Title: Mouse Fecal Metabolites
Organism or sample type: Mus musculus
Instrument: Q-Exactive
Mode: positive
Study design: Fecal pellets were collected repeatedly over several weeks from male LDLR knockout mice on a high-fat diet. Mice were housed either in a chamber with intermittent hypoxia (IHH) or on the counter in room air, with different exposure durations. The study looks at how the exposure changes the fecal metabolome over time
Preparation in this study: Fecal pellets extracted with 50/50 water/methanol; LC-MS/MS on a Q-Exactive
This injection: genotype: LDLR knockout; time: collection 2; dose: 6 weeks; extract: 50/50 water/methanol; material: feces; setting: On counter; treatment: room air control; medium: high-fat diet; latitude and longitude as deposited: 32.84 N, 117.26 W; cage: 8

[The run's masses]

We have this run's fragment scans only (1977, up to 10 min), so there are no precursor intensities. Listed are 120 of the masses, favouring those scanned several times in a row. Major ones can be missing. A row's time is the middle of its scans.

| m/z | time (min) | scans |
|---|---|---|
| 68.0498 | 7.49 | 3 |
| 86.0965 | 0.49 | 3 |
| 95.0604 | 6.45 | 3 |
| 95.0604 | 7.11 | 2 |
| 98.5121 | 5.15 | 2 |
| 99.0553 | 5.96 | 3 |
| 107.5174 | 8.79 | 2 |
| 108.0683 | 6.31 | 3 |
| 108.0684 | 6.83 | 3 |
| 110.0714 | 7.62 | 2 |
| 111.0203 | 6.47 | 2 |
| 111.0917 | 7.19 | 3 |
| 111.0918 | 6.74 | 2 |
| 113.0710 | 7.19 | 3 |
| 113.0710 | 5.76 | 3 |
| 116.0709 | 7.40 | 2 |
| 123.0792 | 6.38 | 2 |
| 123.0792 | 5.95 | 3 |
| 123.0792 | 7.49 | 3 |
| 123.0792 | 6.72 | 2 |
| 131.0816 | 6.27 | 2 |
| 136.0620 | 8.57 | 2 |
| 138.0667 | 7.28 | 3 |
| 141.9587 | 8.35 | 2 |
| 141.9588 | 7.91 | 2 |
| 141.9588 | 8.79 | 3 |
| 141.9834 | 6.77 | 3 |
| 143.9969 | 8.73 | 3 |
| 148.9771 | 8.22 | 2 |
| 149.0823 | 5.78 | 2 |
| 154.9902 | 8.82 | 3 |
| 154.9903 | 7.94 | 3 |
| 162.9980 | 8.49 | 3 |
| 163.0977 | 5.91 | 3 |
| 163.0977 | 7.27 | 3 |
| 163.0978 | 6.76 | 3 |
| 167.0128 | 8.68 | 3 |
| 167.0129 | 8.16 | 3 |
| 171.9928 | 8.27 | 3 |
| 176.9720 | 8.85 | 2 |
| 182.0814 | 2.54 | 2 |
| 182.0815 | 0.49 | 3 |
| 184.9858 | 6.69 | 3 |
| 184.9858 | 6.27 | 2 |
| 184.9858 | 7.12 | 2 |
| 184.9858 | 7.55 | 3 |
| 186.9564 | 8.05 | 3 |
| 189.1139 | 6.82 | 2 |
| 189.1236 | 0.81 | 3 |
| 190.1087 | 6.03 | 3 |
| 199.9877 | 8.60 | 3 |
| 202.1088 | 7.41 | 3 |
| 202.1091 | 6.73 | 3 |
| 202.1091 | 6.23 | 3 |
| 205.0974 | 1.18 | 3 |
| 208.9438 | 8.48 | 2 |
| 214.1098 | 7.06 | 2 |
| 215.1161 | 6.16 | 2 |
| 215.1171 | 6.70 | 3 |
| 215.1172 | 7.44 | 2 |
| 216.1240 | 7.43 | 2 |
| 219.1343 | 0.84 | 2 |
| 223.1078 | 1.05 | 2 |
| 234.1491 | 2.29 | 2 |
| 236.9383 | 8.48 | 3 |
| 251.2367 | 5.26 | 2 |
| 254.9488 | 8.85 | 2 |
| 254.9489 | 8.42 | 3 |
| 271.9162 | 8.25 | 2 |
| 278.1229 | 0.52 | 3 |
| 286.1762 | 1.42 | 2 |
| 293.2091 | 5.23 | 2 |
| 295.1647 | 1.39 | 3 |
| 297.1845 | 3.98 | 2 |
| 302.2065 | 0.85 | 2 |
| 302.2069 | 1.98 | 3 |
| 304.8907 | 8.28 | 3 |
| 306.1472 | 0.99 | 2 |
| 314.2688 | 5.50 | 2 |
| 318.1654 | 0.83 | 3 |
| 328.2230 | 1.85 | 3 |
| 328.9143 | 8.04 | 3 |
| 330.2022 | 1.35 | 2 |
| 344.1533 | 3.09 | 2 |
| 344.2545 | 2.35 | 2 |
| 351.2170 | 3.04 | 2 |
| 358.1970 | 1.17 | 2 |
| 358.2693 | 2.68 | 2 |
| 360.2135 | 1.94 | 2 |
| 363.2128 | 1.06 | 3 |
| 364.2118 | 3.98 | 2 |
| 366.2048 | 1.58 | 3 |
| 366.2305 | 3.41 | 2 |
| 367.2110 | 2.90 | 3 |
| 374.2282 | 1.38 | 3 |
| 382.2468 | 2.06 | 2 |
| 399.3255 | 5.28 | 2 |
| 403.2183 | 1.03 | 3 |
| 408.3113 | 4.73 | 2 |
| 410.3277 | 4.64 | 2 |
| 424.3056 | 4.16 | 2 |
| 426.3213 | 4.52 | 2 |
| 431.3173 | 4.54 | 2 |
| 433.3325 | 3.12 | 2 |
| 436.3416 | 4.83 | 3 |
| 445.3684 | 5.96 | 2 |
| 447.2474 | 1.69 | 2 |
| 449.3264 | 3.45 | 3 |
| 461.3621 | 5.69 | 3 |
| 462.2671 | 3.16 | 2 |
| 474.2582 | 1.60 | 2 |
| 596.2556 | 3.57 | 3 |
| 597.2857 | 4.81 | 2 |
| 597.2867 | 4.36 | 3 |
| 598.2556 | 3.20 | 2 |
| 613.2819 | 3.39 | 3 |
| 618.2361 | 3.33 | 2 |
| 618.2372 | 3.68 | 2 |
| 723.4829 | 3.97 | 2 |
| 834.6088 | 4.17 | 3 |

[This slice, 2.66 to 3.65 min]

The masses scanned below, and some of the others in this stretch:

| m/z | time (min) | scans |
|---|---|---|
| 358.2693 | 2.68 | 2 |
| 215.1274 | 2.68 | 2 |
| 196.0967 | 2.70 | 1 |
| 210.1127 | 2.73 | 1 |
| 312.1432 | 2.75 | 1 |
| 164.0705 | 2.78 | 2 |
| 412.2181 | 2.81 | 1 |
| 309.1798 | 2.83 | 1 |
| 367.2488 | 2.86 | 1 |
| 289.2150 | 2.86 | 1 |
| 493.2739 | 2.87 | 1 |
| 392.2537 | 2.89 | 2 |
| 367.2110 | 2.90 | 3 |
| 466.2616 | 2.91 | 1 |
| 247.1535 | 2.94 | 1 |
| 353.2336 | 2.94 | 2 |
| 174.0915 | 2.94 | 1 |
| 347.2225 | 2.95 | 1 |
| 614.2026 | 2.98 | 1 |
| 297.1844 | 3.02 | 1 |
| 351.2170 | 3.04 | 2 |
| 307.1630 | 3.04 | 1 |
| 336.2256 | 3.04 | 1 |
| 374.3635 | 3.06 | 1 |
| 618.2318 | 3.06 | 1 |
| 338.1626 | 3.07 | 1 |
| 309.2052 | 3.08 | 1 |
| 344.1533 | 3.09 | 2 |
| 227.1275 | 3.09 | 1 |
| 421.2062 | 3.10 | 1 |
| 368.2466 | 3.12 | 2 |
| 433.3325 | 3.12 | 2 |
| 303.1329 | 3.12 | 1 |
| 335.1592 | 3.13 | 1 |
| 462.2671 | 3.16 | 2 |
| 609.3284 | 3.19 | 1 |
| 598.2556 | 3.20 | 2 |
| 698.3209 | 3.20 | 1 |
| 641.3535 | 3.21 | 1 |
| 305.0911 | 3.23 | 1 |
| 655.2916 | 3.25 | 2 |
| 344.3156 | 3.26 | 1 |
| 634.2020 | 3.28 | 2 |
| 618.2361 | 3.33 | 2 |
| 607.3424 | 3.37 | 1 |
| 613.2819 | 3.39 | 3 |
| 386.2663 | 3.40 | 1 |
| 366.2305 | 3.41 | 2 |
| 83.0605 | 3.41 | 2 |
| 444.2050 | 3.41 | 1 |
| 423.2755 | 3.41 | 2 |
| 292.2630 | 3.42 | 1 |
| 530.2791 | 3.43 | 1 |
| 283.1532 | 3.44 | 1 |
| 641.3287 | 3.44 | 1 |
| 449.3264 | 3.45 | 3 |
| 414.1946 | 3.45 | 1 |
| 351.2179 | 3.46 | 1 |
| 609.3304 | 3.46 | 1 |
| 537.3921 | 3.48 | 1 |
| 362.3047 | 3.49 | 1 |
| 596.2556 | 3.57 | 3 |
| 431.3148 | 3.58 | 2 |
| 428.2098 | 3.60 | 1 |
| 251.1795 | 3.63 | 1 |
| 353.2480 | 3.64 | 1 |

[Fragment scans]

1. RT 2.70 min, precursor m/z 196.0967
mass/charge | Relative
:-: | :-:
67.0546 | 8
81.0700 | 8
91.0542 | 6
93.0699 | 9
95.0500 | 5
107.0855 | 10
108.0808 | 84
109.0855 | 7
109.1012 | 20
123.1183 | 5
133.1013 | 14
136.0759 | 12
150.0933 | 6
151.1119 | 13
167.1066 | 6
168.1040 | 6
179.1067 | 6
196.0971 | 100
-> Ion formula C10H14NO3+; adduct and structure open. (p = 0.99).
Annotated peaks:
67.0546 C5H7+ (C5H7NO3 lost)
81.0700 C6H9+ (C4H5NO3 lost)
91.0542 C7H7+ (C3H7NO3 lost)
93.0699 C7H9+ (C3H5NO3 lost)
95.0500 C6H7O+ (C4H7NO2 lost)
107.0855 C8H11+ (C2H3NO3 lost)
108.0808 C7H10N+ (C3H4O3 lost)
109.1012 C8H13+ (C2HNO3 lost)
136.0759 C8H10NO+ (C2H4O2 lost)
196.0971 C10H14NO3+ (precursor)

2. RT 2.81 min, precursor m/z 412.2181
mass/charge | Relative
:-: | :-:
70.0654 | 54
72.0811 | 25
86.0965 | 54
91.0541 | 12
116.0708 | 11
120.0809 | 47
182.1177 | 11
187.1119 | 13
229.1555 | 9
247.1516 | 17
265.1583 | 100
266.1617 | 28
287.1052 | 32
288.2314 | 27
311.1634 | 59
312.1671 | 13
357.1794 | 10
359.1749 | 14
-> Low-mass fragments fit 120.0809 C8H10N+, 116.0708 C5H10NO2+, 91.0541 C7H7+, 86.0965 C5H12N+, 72.0811 C4H10N+, 70.0654 C4H8N+.

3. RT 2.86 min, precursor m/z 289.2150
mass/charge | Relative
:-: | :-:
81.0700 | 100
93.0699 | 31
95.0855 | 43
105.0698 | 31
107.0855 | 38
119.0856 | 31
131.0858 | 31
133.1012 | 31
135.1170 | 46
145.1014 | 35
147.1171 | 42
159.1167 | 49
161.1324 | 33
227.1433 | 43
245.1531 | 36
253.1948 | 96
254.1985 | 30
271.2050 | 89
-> C19H28O2, [M+H]+: androstanedione or an isomer (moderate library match). CC12CCC3C(CCC4CC(=O)CCC43C)C1CCC2=O Could also be Dehydroepiandrosterone (CC12CCC3C(CC=C4CC(O)CCC43C)C1CCC2=O).
Annotated peaks:
81.0700 C6H9+
93.0699 C7H9+ (C12H20O2 lost)
95.0855 C7H11+ (C12H18O2 lost)
105.0698 C8H9+ (C11H20O2 lost)
107.0855 C8H11+ (C11H18O2 lost)
119.0856 C9H11+ (C10H18O2 lost)
131.0858 C10H11+ (C9H18O2 lost)
133.1012 C10H13+ (C9H16O2 lost)
135.1170 C10H15+ (C9H14O2 lost)
145.1014 C11H13+ (C8H16O2 lost)
147.1171 C11H15+ (C8H14O2 lost)
159.1167 C12H15+ (C7H14O2 lost)
161.1324 C12H17+ (C7H12O2 lost)
253.1948 C19H25+ (2 H2O lost)
271.2050 C19H27O+ (H2O lost)

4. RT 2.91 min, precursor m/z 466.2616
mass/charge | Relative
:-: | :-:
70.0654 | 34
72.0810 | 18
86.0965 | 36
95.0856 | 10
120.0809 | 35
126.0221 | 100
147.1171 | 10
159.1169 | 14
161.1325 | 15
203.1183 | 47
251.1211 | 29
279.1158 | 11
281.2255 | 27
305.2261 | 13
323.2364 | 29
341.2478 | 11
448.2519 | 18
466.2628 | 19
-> Ion formula C25H40NO5S+; adduct and structure open. (p = 1.00). Likely class: Steroids and steroid derivatives.
Annotated peaks:
70.0654 C4H8N+
72.0810 C4H10N+
86.0965 C5H12N+
95.0856 C7H11+
120.0809 C8H10N+
126.0221 C2H8NO3S+
147.1171 C11H15+
159.1169 C12H15+
161.1325 C12H17+
281.2255 C21H29+ (C4H11NO5S lost)
305.2261 C23H29+
323.2364 C23H31O+
341.2478 C23H33O2+ (C2H7NO3S lost)
448.2519 C25H38NO4S+ (H2O lost)
466.2628 C25H40NO5S+ (precursor)

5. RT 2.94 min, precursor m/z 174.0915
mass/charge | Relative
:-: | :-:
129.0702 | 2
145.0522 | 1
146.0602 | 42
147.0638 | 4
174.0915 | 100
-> C11H12NO+; most likely C11H11NO as [M+H]+. No structure assigned. (p = 0.84).
Annotated peaks:
129.0702 C10H9+ (CH3NO lost)
146.0602 C9H8NO+ (C2H4 lost)
174.0915 C11H12NO+ (precursor)

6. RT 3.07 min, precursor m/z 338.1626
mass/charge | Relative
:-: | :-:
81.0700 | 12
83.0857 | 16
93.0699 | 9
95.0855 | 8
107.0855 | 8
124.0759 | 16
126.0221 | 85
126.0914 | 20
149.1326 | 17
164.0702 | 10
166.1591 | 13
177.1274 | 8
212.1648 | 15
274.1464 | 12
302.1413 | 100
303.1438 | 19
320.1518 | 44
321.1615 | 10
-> C14H28NO6S+; most likely C14H27NO6S as [M+H]+. No structure assigned. (p = 0.92).
Possible structures for C14H27NO6S [M+H]+ (probability):
O=C(O)CCCCCCCCCCC(=O)NCCS(=O)(=O)O (in silico) 0.18
not listed 0.82
Annotated peaks:
81.0700 C6H9+
83.0857 C6H11+
93.0699 C7H9+
95.0855 C7H11+
107.0855 C8H11+
124.0759 C7H10NO+
126.0221 C2H8NO3S+
126.0914 C7H12NO+
149.1326 C11H17+
164.0702 C9H10NO2+
166.1591 C11H20N+ (C3H8O6S lost)
177.1274 C12H17O+
212.1648 C12H22NO2+ (C2H6O4S lost)
274.1464 C13H24NO3S+ (CH2O2 + H2O lost)
302.1413 C14H24NO4S+ (2 H2O lost)
320.1518 C14H26NO5S+ (H2O lost)

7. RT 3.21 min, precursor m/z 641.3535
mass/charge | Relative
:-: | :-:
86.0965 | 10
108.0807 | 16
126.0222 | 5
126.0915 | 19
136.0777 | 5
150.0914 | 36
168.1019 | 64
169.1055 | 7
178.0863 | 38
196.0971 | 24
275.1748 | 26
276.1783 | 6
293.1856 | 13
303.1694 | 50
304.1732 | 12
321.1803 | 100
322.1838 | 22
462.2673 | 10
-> Ion formula probably C34H49N4O8+. Another ion of the same compound would help confirm this. (p = 0.77).
Annotated peaks:
86.0965 C5H12N+
108.0807 C7H10N+
126.0915 C7H12NO+
150.0914 C9H12NO+
168.1019 C9H14NO2+
178.0863 C10H12NO2+
196.0971 C10H14NO3+
275.1748 C16H23N2O2+
293.1856 C16H25N2O3+
303.1694 C17H23N2O3+
321.1803 C17H25N2O4+

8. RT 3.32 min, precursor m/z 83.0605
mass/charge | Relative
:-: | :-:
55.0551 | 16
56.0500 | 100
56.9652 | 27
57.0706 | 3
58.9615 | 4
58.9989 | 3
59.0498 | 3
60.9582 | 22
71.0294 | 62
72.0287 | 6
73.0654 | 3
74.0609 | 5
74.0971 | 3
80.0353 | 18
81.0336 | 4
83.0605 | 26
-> Ion formula C4H7N2+; adduct and structure open. This scan alone may not settle the call.

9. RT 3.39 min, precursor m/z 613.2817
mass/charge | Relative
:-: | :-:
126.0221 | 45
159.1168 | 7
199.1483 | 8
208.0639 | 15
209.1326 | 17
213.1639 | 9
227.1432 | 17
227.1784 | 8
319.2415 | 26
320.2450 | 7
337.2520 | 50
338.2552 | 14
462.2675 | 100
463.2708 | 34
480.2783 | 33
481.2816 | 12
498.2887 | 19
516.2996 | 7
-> [M+NH4]+ of C26H45NO10S2; a weak lead is 3-Sulfocholyltaurine, CC(CCC(=O)NCCS(=O)(=O)O)C1CCC2C3C(O)CC4CC(OS(=O)(=O)O)CCC4(C)C3CC(O)C12C or something close to it. (p = 0.52).
Possible structures for C26H45NO10S2 [M+NH4]+ (probability):
3-Sulfocholyltaurine, CC(CCC(=O)NCCS(=O)(=O)O)C1CCC2C3C(O)CC4CC(OS(=O)(=O)O)CCC4(C)C3CC(O)C12C 0.28
CC(CCC(=O)NCCS(=O)(=O)O)C1CCC2C3C(OS(=O)(=O)O)CC4CC(O)CCC4(C)C3CC(O)C12C 0.14
CC(CCC(=O)NCCS(=O)(=O)O)C1CCC2C3C(O)CC4CC(O)CCC4(C)C3CC(OS(=O)(=O)O)C12C (in silico) 0.03
not listed 0.55
Annotated peaks:
126.0221 C2H8NO3S+
159.1168 C12H15+
199.1483 C15H19+
208.0639 C7H14NO4S+
213.1639 C16H21+
227.1432 C16H19O+
227.1784 C17H23+
462.2675 C22H40NO9+ (C4H9NOS2 lost)
480.2783 C22H42NO10+ (C4H7NS2 lost)
516.2996 C26H46NO7S+ (H3NO3S lost)

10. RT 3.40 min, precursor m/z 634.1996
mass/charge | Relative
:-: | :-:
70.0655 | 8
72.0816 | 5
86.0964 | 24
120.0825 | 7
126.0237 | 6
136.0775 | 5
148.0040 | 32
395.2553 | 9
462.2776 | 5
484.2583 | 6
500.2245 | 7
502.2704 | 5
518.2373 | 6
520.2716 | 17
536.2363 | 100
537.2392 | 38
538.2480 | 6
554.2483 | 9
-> Low-mass fragments fit 86.0964 C5H12N+, 70.0655 C4H8N+.

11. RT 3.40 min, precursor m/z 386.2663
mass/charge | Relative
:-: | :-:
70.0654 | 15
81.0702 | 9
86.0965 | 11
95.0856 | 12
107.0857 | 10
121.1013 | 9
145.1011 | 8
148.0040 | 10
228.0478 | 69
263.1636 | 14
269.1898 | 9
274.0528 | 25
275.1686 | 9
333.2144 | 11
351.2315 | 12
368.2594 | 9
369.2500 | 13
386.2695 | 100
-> Ion formula probably C24H36NO3+. (p = 0.74).
Annotated peaks:
70.0654 C4H8N+
81.0702 C6H9+
86.0965 C5H12N+
95.0856 C7H11+
107.0857 C8H11+
121.1013 C9H13+
145.1011 C11H13+
263.1636 C16H23O3+ (C8H13N lost)
269.1898 C19H25O+ (C5H11NO2 lost)
351.2315 C24H31O2+ (H2O + NH3 lost)
368.2594 C24H34NO2+ (H2O lost)
386.2695 C24H36NO3+ (precursor)

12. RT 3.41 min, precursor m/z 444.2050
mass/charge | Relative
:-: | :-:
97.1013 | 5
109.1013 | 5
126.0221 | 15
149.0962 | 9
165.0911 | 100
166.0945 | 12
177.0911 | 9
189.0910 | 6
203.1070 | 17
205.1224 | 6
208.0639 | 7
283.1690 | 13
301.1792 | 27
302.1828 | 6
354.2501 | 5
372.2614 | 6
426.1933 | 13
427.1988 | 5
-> Precursor loses H2O to 426.1933. Low-mass fragments fit 109.1013 C8H13+, 97.1013 C7H13+.

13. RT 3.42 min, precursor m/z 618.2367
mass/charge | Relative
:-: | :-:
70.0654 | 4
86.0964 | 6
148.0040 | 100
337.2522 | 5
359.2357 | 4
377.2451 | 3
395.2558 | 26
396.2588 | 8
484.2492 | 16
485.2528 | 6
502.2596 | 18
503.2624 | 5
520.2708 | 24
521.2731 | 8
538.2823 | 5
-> Appears at about the same time as scan 9, and the two masses fit one molecule, C26H45NO10S2, as [M+NH4]+ there and [M+Na]+ here. [M+Na]+ of C26H45NO10S2; a weak lead is 3-Sulfocholyltaurine, CC(CCC(=O)NCCS(=O)(=O)O)C1CCC2C3C(O)CC4CC(OS(=O)(=O)O)CCC4(C)C3CC(O)C12C or something close to it. (p = 0.52). Likely class: Steroids and steroid derivatives.
Possible structures for C26H45NO10S2 [M+Na]+ (probability):
3-Sulfocholyltaurine, CC(CCC(=O)NCCS(=O)(=O)O)C1CCC2C3C(O)CC4CC(OS(=O)(=O)O)CCC4(C)C3CC(O)C12C 0.14
CC(CCC(=O)NCCS(=O)(=O)O)C1CCC2C3C(OS(=O)(=O)O)CC4CC(O)CCC4(C)C3CC(O)C12C 0.09
CC(CCC(=O)NCCS(=O)(=O)O)C1CCC2C3C(OS(=O)(=O)O)C(O)C4CC(O)CCC4(C)C3CCC12C 0.07
not listed 0.70
Annotated peaks:
86.0964 C5H12N+
148.0040 C2H7NNaO3S+
520.2708 C26H43NNaO6S+ (H2O4S lost)
538.2823 C26H45NNaO7S+ (SO3 lost)

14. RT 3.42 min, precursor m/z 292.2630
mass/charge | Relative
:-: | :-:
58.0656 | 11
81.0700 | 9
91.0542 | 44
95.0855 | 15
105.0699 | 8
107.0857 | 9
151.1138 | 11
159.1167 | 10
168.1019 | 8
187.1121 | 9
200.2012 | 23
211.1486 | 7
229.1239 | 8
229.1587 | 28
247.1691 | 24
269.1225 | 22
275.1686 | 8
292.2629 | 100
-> C19H34NO+; most likely C19H34NO as [M]+. No structure assigned.

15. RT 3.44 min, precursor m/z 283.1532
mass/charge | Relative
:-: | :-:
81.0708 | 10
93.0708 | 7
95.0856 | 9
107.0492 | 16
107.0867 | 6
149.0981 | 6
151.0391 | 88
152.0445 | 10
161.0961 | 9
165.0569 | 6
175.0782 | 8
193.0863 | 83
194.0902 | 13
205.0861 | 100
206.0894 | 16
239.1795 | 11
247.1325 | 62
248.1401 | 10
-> C15H23O5+; most likely C15H22O5 as [M+H]+. No structure assigned. (p = 0.85).
Annotated peaks:
81.0708 C6H9+
93.0708 C7H9+ (C8H14O5 lost)
95.0856 C7H11+ (C8H12O5 lost)
107.0492 C7H7O+ (C8H16O4 lost)
151.0391 C8H7O3+ (C7H16O2 lost)
161.0961 C11H13O+ (C4H10O4 lost)
193.0863 C11H13O3+ (C4H10O2 lost)
205.0861 C12H13O3+
247.1325 C15H19O3+ (2 H2O lost)
248.1401 C15H20O3+•

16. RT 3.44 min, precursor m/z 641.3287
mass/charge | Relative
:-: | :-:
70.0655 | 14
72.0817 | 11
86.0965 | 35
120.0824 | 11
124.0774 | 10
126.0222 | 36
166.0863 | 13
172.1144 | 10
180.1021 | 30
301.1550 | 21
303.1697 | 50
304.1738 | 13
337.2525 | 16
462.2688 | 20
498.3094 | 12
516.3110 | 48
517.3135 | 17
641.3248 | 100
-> Low-mass fragments fit 86.0965 C5H12N+, 72.0817 C4H10N+, 70.0655 C4H8N+.

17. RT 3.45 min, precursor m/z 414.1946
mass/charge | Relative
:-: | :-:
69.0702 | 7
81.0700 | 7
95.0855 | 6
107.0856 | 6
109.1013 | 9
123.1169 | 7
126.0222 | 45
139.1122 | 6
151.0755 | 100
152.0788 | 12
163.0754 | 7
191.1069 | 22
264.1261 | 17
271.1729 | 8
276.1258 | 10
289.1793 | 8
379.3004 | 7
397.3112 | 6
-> C20H32NO6S+; most likely C20H31NO6S as [M+H]+. No structure assigned. (p = 0.94). Likely class: Benzopyrans.
Possible structures for C20H31NO6S [M+H]+ (probability):
Cc1c(O)cc2c(c1C)OC(C)(CCCC(C)C(=O)NCCS(=O)(=O)O)CC2 (in silico) 0.19
not listed 0.81
Annotated peaks:
69.0702 C5H9+
81.0700 C6H9+
95.0855 C7H11+
107.0856 C8H11+
109.1013 C8H13+
123.1169 C9H15+
126.0222 C2H8NO3S+
139.1122 C9H15O+
151.0755 C9H11O2+
163.0754 C10H11O2+
191.1069 C12H15O2+
264.1261 C11H22NO4S+ (C9H10O2 lost)
271.1729 C15H27O2S+ (C5H5NO4 lost)
276.1258 C12H22NO4S+ (C8H10O2 lost)
289.1793 C18H25O3+ (C2H7NO3S lost)

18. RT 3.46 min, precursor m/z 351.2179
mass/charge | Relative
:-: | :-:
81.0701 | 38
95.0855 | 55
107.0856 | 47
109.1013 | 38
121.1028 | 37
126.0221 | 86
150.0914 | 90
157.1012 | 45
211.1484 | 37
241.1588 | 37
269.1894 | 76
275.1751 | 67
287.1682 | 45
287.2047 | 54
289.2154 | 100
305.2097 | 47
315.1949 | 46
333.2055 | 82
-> C20H31O5+; most likely C20H30O5 as [M+H]+. No structure assigned. (p = 0.84).
Annotated peaks:
81.0701 C6H9+
95.0855 C7H11+
107.0856 C8H11+
109.1013 C8H13+
157.1012 C12H13+ (C8H18O5 lost)
241.1588 C17H21O+
269.1894 C19H25O+
289.2154 C19H29O2+ (CH2O3 lost)
305.2097 C19H29O3+ (CH2O2 lost)
315.1949 C20H27O3+ (2 H2O lost)
333.2055 C20H29O4+ (H2O lost)

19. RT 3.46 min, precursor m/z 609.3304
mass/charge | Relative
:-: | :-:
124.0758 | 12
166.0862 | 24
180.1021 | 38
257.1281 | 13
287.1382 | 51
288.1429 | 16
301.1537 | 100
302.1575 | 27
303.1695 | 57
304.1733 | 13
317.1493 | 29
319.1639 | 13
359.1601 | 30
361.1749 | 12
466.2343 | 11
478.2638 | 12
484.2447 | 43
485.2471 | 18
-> C33H45N4O7+; most likely C33H44N4O7 as [M+H]+. No structure assigned. (p = 0.83).
Possible structures for C33H44N4O7 [M+H]+ (probability):
CCC1=C(C)C(Cc2[nH]c(Cc3[nH]c(CC4NC(=O)C(C)=C4CCO)c(C)c3CCC(=O)O)c(CCC(=O)O)c2C)NC1=O 0.10
not listed 0.90
Annotated peaks:
124.0758 C7H10NO+
166.0862 C9H12NO2+
180.1021 C10H14NO2+
257.1281 C15H17N2O2+
287.1382 C16H19N2O3+
301.1537 C17H21N2O3+
303.1695 C17H23N2O3+
317.1493 C17H21N2O4+
319.1639 C17H23N2O4+
359.1601 C19H23N2O5+
361.1749 C19H25N2O5+
466.2343 C26H32N3O5+ (C7H13NO2 lost)
478.2638 C32H34N2O2+•
484.2447 C26H34N3O6+ (C7H11NO lost)

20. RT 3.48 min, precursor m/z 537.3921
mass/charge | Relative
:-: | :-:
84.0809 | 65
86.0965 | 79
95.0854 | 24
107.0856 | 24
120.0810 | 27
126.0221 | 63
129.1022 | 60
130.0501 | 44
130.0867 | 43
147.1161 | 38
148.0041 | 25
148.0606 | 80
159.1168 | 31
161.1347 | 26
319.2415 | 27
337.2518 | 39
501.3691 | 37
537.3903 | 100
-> Ion formula probably C30H53N2O6+. (p = 0.55).
Possible structures for C30H52N2O6 [M+H]+ (probability):
Lys-CA, CC(CCC(=O)NC(CCCCN)C(=O)O)C1CCC2C3C(O)CC4CC(O)CCC4(C)C3CC(O)C12C 0.07
Lys-bMCA, CC(CCC(=O)NC(CCCCN)C(=O)O)C1CCC2C3C(O)C(O)C4CC(O)CCC4(C)C3CCC12C (in silico) 0.07
not listed 0.86
Annotated peaks:
84.0809 C5H10N+
86.0965 C5H12N+
95.0854 C7H11+
107.0856 C8H11+
120.0810 C8H10N+
129.1022 C6H13N2O+
130.0501 C5H8NO3+
130.0867 C6H12NO2+
147.1161 C11H15+
148.0606 C5H10NO4+
159.1168 C12H15+
501.3691 C30H49N2O4+ (2 H2O lost)
537.3903 C30H53N2O6+ (precursor)

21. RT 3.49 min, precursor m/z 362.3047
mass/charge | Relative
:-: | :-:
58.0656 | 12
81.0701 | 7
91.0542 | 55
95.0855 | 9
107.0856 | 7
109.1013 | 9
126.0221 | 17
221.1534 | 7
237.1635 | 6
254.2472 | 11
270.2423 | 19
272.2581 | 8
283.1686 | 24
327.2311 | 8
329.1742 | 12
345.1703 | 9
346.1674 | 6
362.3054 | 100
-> Ion formula probably C23H40NO2+. (p = 0.80).
Annotated peaks:
58.0656 C3H8N+
81.0701 C6H9+
91.0542 C7H7+
95.0855 C7H11+
107.0856 C8H11+
109.1013 C8H13+
221.1534 C14H21O2+ (C9H19N lost)
254.2472 C16H32NO+ (C7H8O lost)
270.2423 C16H32NO2+ (C7H8 lost)
272.2581 C16H34NO2+ (C7H6 lost)
362.3054 C23H40NO2+ (precursor)

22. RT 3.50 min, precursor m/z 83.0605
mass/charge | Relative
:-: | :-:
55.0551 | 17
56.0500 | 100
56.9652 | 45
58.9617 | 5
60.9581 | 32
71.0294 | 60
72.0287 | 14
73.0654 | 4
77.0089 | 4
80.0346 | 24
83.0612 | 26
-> Ion formula C4H7N2+; adduct and structure open. This scan alone may not settle the call. Some main peaks are unassigned, so the spectrum may be mixed.

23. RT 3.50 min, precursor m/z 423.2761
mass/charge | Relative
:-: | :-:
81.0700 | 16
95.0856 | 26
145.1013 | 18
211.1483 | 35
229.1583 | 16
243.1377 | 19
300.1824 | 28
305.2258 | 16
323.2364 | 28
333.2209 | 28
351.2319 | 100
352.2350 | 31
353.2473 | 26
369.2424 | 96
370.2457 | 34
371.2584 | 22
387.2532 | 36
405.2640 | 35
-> C24H39O6+; most likely C24H38O6 as [M+H]+. No structure assigned. This scan alone may not settle the call. (p = 0.75).
Possible structures for C24H38O6 [M+H]+ (probability):
CC(CCC(=O)O)C1CCC2C3C(O)CC4CC(O)CCC4(C)C3C(=O)C(O)C12C 0.10
CC(CCC(=O)O)C1CCC2C3C(=O)C(O)C4CC(O)CCC4(C)C3CC(O)C12C 0.07
not listed 0.83
Annotated peaks:
81.0700 C6H9+
95.0856 C7H11+
145.1013 C11H13+
211.1483 C16H19+
229.1583 C16H21O+ (C8H18O5 lost)
305.2258 C23H29+
323.2364 C23H31O+
333.2209 C24H29O+
351.2319 C24H31O2+
369.2424 C24H33O3+ (3 H2O lost)
387.2532 C24H35O4+ (2 H2O lost)
405.2640 C24H37O5+ (H2O lost)

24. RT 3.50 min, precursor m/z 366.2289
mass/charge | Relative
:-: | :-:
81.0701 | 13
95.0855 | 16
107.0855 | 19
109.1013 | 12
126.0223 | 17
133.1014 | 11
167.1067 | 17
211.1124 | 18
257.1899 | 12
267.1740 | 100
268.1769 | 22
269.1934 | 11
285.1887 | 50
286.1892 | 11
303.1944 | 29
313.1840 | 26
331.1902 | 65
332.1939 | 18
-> C20H32NO5+; most likely C20H28O5 as [M+NH4]+. No structure assigned. This scan alone may not settle the call. (p = 0.82).
Annotated peaks:
81.0701 C6H9+
95.0855 C7H11+
107.0855 C8H11+
109.1013 C8H13+
133.1014 C10H13+
167.1067 C10H15O2+ (C10H17NO3 lost)
257.1899 C18H25O+ (C2H7NO4 lost)
267.1740 C19H23O+
303.1944 C19H27O3+ (CH5NO2 lost)
331.1902 C20H27O4+ (H2O + NH3 lost)

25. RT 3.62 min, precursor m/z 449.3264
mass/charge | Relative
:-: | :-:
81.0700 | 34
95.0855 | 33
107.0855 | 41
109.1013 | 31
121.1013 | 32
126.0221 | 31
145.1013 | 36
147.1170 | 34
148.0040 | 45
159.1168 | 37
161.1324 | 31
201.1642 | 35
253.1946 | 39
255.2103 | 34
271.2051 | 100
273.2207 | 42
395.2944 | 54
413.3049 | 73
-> Ion formula C27H45O5+; adduct and structure open. This scan alone may not settle the call. (p = 0.96).
Possible structures for C27H44O5 [M+H]+ (probability):
CC1CCC2(OC1)OC1CC3C4CC(O)C5CC(O)CCC5(C)C4CCC3(C)C1C2(C)O 0.13
not listed 0.87
Annotated peaks:
81.0700 C6H9+
95.0855 C7H11+
107.0855 C8H11+
109.1013 C8H13+
121.1013 C9H13+
145.1013 C11H13+
147.1170 C11H15+
159.1168 C12H15+
161.1324 C12H17+
201.1642 C15H21+
255.2103 C19H27+ (C8H18O5 lost)
271.2051 C19H27O+ (C8H18O4 lost)
273.2207 C19H29O+ (C8H16O4 lost)
395.2944 C27H39O2+ (3 H2O lost)
413.3049 C27H41O3+ (2 H2O lost)

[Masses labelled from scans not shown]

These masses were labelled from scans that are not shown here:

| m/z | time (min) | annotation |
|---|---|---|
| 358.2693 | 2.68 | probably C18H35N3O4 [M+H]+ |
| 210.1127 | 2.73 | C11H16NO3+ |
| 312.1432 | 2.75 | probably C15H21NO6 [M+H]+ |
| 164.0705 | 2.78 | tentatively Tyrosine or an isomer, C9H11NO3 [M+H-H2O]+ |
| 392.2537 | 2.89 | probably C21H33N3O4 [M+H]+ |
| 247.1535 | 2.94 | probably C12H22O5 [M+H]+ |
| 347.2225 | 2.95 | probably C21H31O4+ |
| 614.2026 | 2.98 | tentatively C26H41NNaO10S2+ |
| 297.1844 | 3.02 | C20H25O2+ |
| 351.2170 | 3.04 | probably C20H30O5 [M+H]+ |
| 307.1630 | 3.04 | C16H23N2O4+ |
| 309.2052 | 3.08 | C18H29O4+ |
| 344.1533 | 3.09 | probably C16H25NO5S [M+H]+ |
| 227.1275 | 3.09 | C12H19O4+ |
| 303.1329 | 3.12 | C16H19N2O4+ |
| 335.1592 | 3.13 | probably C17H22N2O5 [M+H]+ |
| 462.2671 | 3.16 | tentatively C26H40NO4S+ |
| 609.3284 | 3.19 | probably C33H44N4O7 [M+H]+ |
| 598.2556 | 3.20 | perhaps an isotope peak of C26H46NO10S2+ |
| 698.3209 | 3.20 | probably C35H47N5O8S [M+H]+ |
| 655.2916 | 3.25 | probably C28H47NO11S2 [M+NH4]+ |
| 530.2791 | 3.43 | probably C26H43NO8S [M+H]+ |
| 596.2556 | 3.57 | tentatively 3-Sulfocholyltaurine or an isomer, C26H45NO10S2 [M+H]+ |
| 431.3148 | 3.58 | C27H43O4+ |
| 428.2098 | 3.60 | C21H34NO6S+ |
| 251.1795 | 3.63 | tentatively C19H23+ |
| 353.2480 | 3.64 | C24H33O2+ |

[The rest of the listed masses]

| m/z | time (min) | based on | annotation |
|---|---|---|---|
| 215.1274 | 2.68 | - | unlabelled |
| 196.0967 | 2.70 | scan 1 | C10H14NO3+ |
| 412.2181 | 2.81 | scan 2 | unlabelled |
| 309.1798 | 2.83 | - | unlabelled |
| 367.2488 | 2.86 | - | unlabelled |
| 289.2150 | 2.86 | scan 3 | tentatively androstanedione or an isomer, C19H28O2 [M+H]+ |
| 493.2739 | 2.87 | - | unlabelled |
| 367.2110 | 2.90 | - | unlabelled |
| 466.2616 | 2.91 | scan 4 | C25H40NO5S+ |
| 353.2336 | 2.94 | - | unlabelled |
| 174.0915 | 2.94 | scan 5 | probably C11H11NO [M+H]+ |
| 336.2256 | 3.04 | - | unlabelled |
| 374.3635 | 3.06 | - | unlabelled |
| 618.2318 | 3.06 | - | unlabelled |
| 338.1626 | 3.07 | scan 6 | probably C14H27NO6S [M+H]+ |
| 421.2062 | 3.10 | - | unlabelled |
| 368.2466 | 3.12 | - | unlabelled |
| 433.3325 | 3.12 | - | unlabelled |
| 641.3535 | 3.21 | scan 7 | tentatively C34H49N4O8+ |
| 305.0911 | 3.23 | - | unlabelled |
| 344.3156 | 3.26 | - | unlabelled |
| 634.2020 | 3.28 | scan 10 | unlabelled |
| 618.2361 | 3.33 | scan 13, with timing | probably [M+Na]+ of the molecule that gives 613.2819 (tentatively 3-Sulfocholyltaurine or an isomer) |
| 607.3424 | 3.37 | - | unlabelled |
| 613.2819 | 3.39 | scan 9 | tentatively 3-Sulfocholyltaurine or an isomer, C26H45NO10S2 [M+NH4]+ |
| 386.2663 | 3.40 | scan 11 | tentatively C24H36NO3+ |
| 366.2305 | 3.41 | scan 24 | probably C20H28O5 [M+NH4]+ |
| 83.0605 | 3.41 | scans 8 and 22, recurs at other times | probably C4H7N2+ (perhaps background, or a peak's tail) |
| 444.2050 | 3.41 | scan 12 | unlabelled |
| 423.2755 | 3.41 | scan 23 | probably C24H38O6 [M+H]+ |
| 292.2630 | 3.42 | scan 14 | probably C19H34NO [M]+ |
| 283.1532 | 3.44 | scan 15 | probably C15H22O5 [M+H]+ |
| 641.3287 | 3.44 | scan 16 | unlabelled |
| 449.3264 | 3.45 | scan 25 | probably C27H45O5+ |
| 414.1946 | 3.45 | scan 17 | probably C20H31NO6S [M+H]+ |
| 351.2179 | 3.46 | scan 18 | probably C20H30O5 [M+H]+ |
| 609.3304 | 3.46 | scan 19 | probably C33H44N4O7 [M+H]+ |
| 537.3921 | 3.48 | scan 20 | tentatively C30H53N2O6+ |
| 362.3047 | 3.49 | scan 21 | tentatively C23H40NO2+ |

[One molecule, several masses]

- At 3.39 min, 2 masses probably come from one molecule, tentatively 3-Sulfocholyltaurine or an isomer (C26H45NO10S2): 613.2819 [M+NH4]+ and 618.2361 [M+Na]+.